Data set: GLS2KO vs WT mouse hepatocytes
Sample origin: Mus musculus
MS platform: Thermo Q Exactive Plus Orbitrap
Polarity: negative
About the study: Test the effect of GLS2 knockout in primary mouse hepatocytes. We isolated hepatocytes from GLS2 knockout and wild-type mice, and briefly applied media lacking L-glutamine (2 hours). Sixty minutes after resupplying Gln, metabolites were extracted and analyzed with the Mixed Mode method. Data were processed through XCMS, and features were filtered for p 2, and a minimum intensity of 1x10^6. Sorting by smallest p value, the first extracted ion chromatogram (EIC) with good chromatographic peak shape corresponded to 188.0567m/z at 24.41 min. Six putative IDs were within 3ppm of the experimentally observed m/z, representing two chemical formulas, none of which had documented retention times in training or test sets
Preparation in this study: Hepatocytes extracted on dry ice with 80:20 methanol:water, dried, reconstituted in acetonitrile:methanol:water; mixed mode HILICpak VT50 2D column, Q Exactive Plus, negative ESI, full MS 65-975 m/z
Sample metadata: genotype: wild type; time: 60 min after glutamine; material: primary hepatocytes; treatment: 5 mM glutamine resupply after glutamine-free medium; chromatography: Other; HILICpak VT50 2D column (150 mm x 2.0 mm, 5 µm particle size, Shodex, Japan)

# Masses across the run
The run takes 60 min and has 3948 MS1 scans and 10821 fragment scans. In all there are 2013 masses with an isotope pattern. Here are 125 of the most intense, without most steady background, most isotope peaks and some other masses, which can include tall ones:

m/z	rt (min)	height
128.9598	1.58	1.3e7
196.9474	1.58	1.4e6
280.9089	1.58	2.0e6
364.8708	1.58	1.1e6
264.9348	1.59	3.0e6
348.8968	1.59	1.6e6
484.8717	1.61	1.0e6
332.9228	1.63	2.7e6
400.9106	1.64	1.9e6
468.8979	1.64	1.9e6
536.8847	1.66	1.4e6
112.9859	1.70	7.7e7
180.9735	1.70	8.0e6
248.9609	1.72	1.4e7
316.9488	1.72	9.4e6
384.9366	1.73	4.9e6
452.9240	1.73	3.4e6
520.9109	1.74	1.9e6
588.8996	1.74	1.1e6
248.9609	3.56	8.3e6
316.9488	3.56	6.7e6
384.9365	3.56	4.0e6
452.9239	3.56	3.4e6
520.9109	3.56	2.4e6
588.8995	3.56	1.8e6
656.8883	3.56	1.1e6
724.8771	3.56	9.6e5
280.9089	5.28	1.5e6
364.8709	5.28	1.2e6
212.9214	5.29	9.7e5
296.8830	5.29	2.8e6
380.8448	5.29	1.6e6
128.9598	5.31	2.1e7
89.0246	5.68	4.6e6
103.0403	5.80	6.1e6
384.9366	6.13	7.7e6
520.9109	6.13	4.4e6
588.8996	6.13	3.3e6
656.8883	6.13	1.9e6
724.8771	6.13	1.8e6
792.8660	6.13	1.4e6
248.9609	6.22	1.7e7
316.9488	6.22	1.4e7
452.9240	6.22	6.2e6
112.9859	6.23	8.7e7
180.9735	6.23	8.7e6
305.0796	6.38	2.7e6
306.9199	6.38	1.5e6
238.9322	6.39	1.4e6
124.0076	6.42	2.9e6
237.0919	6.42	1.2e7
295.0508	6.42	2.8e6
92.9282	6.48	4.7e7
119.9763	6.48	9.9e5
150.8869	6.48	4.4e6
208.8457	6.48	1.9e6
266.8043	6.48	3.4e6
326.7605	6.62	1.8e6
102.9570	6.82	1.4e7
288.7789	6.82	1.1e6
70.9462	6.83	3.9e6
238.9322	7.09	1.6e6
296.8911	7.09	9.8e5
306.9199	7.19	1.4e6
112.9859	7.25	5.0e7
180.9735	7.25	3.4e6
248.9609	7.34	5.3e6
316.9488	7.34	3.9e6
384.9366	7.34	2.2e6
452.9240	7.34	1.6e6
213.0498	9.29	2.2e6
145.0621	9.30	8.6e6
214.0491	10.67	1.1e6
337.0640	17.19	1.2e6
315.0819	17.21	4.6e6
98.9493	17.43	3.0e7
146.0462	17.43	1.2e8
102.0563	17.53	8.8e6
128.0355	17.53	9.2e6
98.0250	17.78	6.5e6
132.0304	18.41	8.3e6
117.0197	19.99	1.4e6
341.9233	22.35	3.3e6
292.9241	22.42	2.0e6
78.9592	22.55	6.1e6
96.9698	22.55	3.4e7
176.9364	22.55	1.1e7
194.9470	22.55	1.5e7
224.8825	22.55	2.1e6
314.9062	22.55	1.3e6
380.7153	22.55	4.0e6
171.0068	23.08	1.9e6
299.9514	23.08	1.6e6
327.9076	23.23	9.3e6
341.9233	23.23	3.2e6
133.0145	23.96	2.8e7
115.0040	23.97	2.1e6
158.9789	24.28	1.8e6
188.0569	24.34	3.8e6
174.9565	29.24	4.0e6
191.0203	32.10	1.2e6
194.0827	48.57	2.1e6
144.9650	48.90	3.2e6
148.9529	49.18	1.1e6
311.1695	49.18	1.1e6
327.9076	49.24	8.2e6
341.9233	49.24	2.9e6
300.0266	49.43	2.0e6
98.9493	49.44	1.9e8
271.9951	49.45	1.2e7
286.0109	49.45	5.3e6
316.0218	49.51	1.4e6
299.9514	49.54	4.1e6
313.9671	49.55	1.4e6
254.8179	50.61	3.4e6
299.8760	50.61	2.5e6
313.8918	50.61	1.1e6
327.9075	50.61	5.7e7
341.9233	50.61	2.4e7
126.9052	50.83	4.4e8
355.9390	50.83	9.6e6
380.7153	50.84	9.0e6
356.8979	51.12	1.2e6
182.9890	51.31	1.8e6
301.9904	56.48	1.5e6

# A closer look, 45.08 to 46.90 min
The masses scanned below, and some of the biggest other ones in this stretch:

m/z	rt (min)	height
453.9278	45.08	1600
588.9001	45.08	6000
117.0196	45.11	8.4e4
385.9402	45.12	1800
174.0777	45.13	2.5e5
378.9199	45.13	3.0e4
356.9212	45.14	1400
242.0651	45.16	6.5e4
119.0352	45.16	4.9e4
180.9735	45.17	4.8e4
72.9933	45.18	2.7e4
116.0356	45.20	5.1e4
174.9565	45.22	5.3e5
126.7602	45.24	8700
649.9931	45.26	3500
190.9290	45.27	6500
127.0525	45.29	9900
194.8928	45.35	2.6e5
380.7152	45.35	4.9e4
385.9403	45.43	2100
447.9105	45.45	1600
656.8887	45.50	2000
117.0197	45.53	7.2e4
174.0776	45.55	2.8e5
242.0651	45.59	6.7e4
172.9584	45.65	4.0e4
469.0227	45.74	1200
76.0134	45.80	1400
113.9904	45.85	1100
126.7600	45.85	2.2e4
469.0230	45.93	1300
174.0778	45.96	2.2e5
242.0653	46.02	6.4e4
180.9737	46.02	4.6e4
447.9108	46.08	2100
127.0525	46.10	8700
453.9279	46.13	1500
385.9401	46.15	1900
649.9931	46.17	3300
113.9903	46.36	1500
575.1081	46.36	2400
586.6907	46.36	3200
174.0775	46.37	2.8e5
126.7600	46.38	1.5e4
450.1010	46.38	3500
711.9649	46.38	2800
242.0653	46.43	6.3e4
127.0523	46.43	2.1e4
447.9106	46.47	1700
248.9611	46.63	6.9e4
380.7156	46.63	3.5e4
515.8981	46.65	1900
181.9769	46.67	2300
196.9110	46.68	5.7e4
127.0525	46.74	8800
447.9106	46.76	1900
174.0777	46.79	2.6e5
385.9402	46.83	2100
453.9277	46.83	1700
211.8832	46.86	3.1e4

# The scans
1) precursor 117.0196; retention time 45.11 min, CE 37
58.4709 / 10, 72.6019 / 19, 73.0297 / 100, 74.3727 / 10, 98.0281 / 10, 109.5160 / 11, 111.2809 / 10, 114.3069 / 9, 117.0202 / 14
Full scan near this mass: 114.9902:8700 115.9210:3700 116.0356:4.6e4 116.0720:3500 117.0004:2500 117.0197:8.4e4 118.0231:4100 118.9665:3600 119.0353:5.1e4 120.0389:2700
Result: Ion C4H5O4-, likely [M-H]- of C4H6O4; structure open. Estimated probability 0.97.
Structure candidates for C4H6O4 [M-H]-, most likely first:
  Succinic acid, O=C(O)CCC(=O)O (0.16)
  CC(O)C(=O)C(=O)O (0.08)
  Methylmalonic acid, CC(C(=O)O)C(=O)O (0.03)
  other (0.73)
Peaks:
  73.0297: C3H5O2- (CO2 lost)
  117.0202: C4H5O4- precursor

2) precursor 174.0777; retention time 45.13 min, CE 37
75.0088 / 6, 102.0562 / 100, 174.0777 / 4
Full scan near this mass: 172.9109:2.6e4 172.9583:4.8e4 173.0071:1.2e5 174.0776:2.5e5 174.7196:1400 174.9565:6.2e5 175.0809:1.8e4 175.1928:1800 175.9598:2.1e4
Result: The ion is C7H12NO4-. Estimated probability 1.00. Likely class: Carboxylic acids and derivatives.
Peaks:
  75.0088: C2H3O3- (C5H9NO lost)
  102.0562: C4H8NO2- (C3H4O2 lost)
  174.0777: C7H12NO4- precursor

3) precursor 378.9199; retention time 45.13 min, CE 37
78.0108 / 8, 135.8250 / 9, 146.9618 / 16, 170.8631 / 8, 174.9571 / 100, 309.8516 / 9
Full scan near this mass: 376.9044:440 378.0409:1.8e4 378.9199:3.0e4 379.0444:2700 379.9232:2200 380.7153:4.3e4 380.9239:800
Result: Likely inorganic or metal-containing ion. Estimated probability 0.65.

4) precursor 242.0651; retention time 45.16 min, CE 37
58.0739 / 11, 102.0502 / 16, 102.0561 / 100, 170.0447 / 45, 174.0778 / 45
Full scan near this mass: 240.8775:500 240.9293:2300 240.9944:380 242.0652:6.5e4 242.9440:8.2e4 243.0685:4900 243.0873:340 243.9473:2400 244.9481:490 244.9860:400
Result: Ion C8H13NNaO6-, likely [M-H+HCOONa]- of C7H13NO4; structure open. Estimated probability 0.92. Likely class: Carboxylic acids and derivatives. This ion alone may not settle the call.
Peaks:
  102.0561: C4H8NO2-
  170.0447: C5H9NNaO4- (C3H4O2 lost)
  174.0778: C7H12NO4- (CHNaO2 lost)

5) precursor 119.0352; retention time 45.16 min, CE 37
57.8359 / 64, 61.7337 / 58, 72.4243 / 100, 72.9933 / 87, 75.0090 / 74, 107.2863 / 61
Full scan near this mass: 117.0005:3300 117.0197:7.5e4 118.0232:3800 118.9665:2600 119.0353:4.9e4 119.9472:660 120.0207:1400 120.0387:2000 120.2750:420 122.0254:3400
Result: The ion is C4H7O4-. Some main peaks are unassigned, so the spectrum may be mixed.

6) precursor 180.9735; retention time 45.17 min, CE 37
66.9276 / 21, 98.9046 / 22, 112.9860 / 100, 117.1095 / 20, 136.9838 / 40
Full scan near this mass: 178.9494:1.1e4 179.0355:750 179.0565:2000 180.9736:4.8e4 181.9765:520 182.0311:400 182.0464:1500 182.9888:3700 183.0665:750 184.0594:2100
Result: Likely inorganic or metal-containing ion. Estimated probability 0.65.

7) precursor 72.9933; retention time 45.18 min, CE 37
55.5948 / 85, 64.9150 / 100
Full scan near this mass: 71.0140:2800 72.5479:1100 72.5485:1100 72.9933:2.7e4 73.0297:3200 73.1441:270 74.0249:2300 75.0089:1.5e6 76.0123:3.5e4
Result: The ion is C2HO3-. May be an in-source fragment. Some main peaks are unassigned, so the spectrum may be mixed.

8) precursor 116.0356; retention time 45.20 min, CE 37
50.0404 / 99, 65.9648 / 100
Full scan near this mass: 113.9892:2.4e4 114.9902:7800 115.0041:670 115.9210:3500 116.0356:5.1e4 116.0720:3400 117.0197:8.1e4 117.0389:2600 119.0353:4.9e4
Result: The ion is C4H6NO3-. This scan alone may not settle the call. Some main peaks are unassigned, so the spectrum may be mixed.

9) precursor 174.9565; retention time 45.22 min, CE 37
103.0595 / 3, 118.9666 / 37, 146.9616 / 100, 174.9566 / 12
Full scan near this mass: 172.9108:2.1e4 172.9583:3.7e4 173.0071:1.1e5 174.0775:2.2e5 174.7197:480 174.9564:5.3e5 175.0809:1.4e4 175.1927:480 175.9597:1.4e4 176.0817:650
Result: Likely inorganic or metal-containing ion. Estimated probability 0.80.

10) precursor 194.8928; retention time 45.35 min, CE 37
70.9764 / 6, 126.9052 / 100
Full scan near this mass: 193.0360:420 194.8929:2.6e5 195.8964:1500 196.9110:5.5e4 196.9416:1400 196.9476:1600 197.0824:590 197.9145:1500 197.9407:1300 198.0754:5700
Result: Likely inorganic or metal-containing ion. Estimated probability 0.65.

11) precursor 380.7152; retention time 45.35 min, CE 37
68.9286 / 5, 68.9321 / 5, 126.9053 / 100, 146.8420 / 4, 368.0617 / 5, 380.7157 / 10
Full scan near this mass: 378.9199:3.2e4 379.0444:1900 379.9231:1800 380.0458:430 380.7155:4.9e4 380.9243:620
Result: Likely inorganic or metal-containing ion. Estimated probability 0.65.

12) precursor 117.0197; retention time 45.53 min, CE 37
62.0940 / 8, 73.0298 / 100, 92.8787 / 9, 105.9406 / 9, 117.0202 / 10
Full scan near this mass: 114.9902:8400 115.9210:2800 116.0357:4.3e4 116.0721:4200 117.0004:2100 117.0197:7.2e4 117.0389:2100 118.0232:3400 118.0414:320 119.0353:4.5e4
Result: Ion C4H5O4-, likely [M-H]- of C4H6O4; structure open. Estimated probability 0.98.
Structure candidates for C4H6O4 [M-H]-, most likely first:
  Succinic acid, O=C(O)CCC(=O)O (0.36)
  2-(2-hydroxyoxiran-2-yl)acetic acid, O=C(O)CC1(O)CO1 (0.07)
  Methylmalonic acid, CC(C(=O)O)C(=O)O (0.05)
  other (0.52)
Peaks:
  73.0298: C3H5O2- (CO2 lost)
  117.0202: C4H5O4- precursor

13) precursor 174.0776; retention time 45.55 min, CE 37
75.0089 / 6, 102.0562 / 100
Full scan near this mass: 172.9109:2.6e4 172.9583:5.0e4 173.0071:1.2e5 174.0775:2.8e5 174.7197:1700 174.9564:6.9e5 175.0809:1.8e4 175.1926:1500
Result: Ion C7H12NO4-, likely [M-H]- of C7H13NO4; structure open. Estimated probability 0.98. Likely class: Carboxylic acids and derivatives.
Peaks:
  75.0089: C2H3O3- (C5H9NO lost)
  102.0562: C4H8NO2- (C3H4O2 lost)

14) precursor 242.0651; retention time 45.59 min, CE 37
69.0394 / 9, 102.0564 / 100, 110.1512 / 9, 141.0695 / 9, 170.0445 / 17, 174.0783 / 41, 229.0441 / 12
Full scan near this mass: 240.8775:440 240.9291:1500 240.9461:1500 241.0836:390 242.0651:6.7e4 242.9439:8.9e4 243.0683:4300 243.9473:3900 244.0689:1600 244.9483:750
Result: Ion C8H13NNaO6-, likely [M-H+HCOONa]- of C7H13NO4; structure open. This ion alone may not settle the call. Estimated probability 0.92.
Peaks:
  102.0564: C4H8NO2-
  170.0445: C5H9NNaO4- (C3H4O2 lost)
  174.0783: C7H12NO4- (CHNaO2 lost)

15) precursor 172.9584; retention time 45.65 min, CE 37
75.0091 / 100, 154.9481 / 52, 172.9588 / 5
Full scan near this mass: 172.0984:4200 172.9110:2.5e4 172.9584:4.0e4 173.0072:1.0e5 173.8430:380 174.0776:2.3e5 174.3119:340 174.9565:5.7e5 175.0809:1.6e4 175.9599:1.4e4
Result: Mass differences fit H2O to 154.9481. No formula scored well. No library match. The spectrum may be mixed.

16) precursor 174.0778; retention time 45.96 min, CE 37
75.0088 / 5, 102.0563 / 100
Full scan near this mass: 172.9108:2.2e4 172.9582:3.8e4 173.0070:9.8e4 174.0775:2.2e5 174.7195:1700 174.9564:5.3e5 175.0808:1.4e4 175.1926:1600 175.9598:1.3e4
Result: Ion C7H12NO4-, likely [M-H]- of C7H13NO4; structure open. Estimated probability 0.98. Likely class: Carboxylic acids and derivatives.
Peaks:
  75.0088: C2H3O3- (C5H9NO lost)
  102.0563: C4H8NO2- (C3H4O2 lost)

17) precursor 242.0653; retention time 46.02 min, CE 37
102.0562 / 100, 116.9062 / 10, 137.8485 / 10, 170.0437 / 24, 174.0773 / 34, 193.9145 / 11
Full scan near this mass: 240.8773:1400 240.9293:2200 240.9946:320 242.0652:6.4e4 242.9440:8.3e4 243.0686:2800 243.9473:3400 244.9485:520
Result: Ion C8H13NNaO6-, likely [M-H+HCOONa]- of C7H13NO4; structure open. Estimated probability 0.92. Likely class: Carboxylic acids and derivatives. This ion alone may not settle the call.
Peaks:
  102.0562: C4H8NO2-
  170.0437: C5H9NNaO4- (C3H4O2 lost)
  174.0773: C7H12NO4- (CHNaO2 lost)

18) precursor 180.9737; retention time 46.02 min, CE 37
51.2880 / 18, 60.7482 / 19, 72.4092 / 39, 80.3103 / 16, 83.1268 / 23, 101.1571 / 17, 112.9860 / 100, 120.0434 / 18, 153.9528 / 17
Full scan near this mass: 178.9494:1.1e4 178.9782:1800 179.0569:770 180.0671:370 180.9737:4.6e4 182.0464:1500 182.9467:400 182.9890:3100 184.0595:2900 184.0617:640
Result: Likely inorganic or metal-containing ion. This scan alone may not settle the call. Estimated probability 0.77.

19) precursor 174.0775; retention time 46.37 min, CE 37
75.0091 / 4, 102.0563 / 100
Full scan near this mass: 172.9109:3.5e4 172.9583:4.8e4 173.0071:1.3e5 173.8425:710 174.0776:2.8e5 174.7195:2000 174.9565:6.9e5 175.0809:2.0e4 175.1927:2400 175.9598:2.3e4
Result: Ion C7H12NO4-, likely [M-H]- of C7H13NO4; structure open. Estimated probability 0.98. Likely class: Carboxylic acids and derivatives.
Peaks:
  75.0091: C2H3O3- (C5H9NO lost)
  102.0563: C4H8NO2- (C3H4O2 lost)

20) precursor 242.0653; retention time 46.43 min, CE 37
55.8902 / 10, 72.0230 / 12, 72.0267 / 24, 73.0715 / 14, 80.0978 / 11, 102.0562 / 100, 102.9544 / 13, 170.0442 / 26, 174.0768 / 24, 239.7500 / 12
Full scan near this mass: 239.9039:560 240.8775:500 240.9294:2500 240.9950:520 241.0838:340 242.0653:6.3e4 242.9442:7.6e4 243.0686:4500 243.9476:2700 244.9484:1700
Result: Ion C8H13NNaO6-, likely [M-H+HCOONa]- of C7H13NO4; structure open. Estimated probability 0.92. Likely class: Carboxylic acids and derivatives. This ion alone may not settle the call.
Peaks:
  102.0562: C4H8NO2-
  170.0442: C5H9NNaO4- (C3H4O2 lost)
  174.0768: C7H12NO4- (CHNaO2 lost)

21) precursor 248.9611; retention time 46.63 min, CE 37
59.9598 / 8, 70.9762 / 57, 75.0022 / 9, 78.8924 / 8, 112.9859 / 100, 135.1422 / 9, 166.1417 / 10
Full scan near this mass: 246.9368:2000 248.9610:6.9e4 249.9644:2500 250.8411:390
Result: Likely inorganic or metal-containing ion. Estimated probability 0.65.

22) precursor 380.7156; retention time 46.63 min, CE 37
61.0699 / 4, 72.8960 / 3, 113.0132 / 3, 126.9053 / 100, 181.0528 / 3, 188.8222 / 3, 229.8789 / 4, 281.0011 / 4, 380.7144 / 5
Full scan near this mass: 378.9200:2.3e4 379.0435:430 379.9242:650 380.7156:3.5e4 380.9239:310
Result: Likely inorganic or metal-containing ion. Estimated probability 0.65.

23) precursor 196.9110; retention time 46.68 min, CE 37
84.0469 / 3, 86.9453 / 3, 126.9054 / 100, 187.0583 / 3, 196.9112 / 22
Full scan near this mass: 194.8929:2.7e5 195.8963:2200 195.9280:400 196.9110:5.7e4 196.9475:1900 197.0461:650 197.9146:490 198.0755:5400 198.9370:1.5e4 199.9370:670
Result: Likely inorganic or metal-containing ion. Estimated probability 0.65.

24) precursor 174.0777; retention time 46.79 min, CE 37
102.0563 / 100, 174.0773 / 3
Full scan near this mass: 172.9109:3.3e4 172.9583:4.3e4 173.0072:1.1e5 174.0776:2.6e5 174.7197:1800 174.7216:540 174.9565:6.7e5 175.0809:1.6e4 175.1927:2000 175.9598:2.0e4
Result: Ion C7H12NO4-, likely [M-H]- of C7H13NO4; structure open. Estimated probability 0.98.
Peaks:
  102.0563: C4H8NO2- (C3H4O2 lost)
  174.0773: C7H12NO4- precursor

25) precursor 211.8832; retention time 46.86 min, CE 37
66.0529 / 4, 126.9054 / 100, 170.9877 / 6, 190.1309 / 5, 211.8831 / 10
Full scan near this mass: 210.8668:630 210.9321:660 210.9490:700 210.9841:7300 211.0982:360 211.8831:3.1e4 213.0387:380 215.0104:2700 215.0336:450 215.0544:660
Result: Likely inorganic or metal-containing ion. Estimated probability 0.65.

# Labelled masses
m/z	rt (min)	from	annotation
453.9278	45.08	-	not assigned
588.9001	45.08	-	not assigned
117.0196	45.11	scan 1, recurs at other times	probably C4H6O4 [M-H]- (perhaps background, or a peak's tail)
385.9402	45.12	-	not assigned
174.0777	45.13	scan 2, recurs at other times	C7H12NO4- (perhaps background, or a peak's tail)
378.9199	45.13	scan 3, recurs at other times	probably an inorganic or metal-containing ion (perhaps background, or a peak's tail)
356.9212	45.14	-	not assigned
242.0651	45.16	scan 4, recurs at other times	probably C7H13NO4 [M-H+HCOONa]- (perhaps background, or a peak's tail)
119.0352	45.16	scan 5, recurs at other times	probably C4H7O4- (the spectrum may be mixed) (perhaps background, or a peak's tail)
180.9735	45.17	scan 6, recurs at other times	probably an inorganic or metal-containing ion (perhaps background, or a peak's tail)
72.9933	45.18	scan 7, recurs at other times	probably C2HO3- (the spectrum may be mixed) (perhaps background, or a peak's tail)
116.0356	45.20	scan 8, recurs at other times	probably C4H6NO3- (the spectrum may be mixed) (perhaps background, or a peak's tail)
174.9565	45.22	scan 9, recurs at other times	probably an inorganic or metal-containing ion (perhaps background, or a peak's tail)
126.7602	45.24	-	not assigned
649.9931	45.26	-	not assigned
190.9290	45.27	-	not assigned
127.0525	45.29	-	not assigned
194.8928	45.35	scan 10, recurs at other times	probably an inorganic or metal-containing ion (perhaps background, or a peak's tail)
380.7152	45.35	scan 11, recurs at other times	probably an inorganic or metal-containing ion (perhaps background, or a peak's tail)
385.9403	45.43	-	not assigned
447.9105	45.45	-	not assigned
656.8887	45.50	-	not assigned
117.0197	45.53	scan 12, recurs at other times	probably C4H6O4 [M-H]- (perhaps background, or a peak's tail)
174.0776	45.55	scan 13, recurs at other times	probably C7H13NO4 [M-H]- (perhaps background, or a peak's tail)
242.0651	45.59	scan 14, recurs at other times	probably C7H13NO4 [M-H+HCOONa]- (perhaps background, or a peak's tail)
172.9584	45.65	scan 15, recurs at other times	not assigned (perhaps background, or a peak's tail)
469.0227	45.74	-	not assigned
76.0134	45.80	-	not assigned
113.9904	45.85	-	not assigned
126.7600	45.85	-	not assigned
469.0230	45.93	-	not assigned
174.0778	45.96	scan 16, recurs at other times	probably C7H13NO4 [M-H]- (perhaps background, or a peak's tail)
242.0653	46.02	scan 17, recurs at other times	probably C7H13NO4 [M-H+HCOONa]- (perhaps background, or a peak's tail)
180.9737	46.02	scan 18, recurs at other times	probably an inorganic or metal-containing ion (perhaps background, or a peak's tail)
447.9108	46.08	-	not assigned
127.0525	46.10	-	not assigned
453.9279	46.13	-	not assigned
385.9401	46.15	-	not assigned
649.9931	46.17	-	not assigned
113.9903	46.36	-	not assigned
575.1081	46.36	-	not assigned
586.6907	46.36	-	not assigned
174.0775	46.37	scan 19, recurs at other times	probably C7H13NO4 [M-H]- (perhaps background, or a peak's tail)
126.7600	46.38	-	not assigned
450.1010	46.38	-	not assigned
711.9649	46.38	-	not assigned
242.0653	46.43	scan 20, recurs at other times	probably C7H13NO4 [M-H+HCOONa]- (perhaps background, or a peak's tail)
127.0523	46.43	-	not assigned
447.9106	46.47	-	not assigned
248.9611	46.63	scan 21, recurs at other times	probably an inorganic or metal-containing ion (perhaps background, or a peak's tail)
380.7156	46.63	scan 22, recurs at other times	probably an inorganic or metal-containing ion (perhaps background, or a peak's tail)
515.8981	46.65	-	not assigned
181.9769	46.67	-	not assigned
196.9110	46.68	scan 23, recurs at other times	probably an inorganic or metal-containing ion (perhaps background, or a peak's tail)
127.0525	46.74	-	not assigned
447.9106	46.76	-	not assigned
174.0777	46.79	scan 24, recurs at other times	probably C7H13NO4 [M-H]- (perhaps background, or a peak's tail)
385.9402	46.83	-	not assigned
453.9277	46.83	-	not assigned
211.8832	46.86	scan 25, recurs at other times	probably an inorganic or metal-containing ion (perhaps background, or a peak's tail)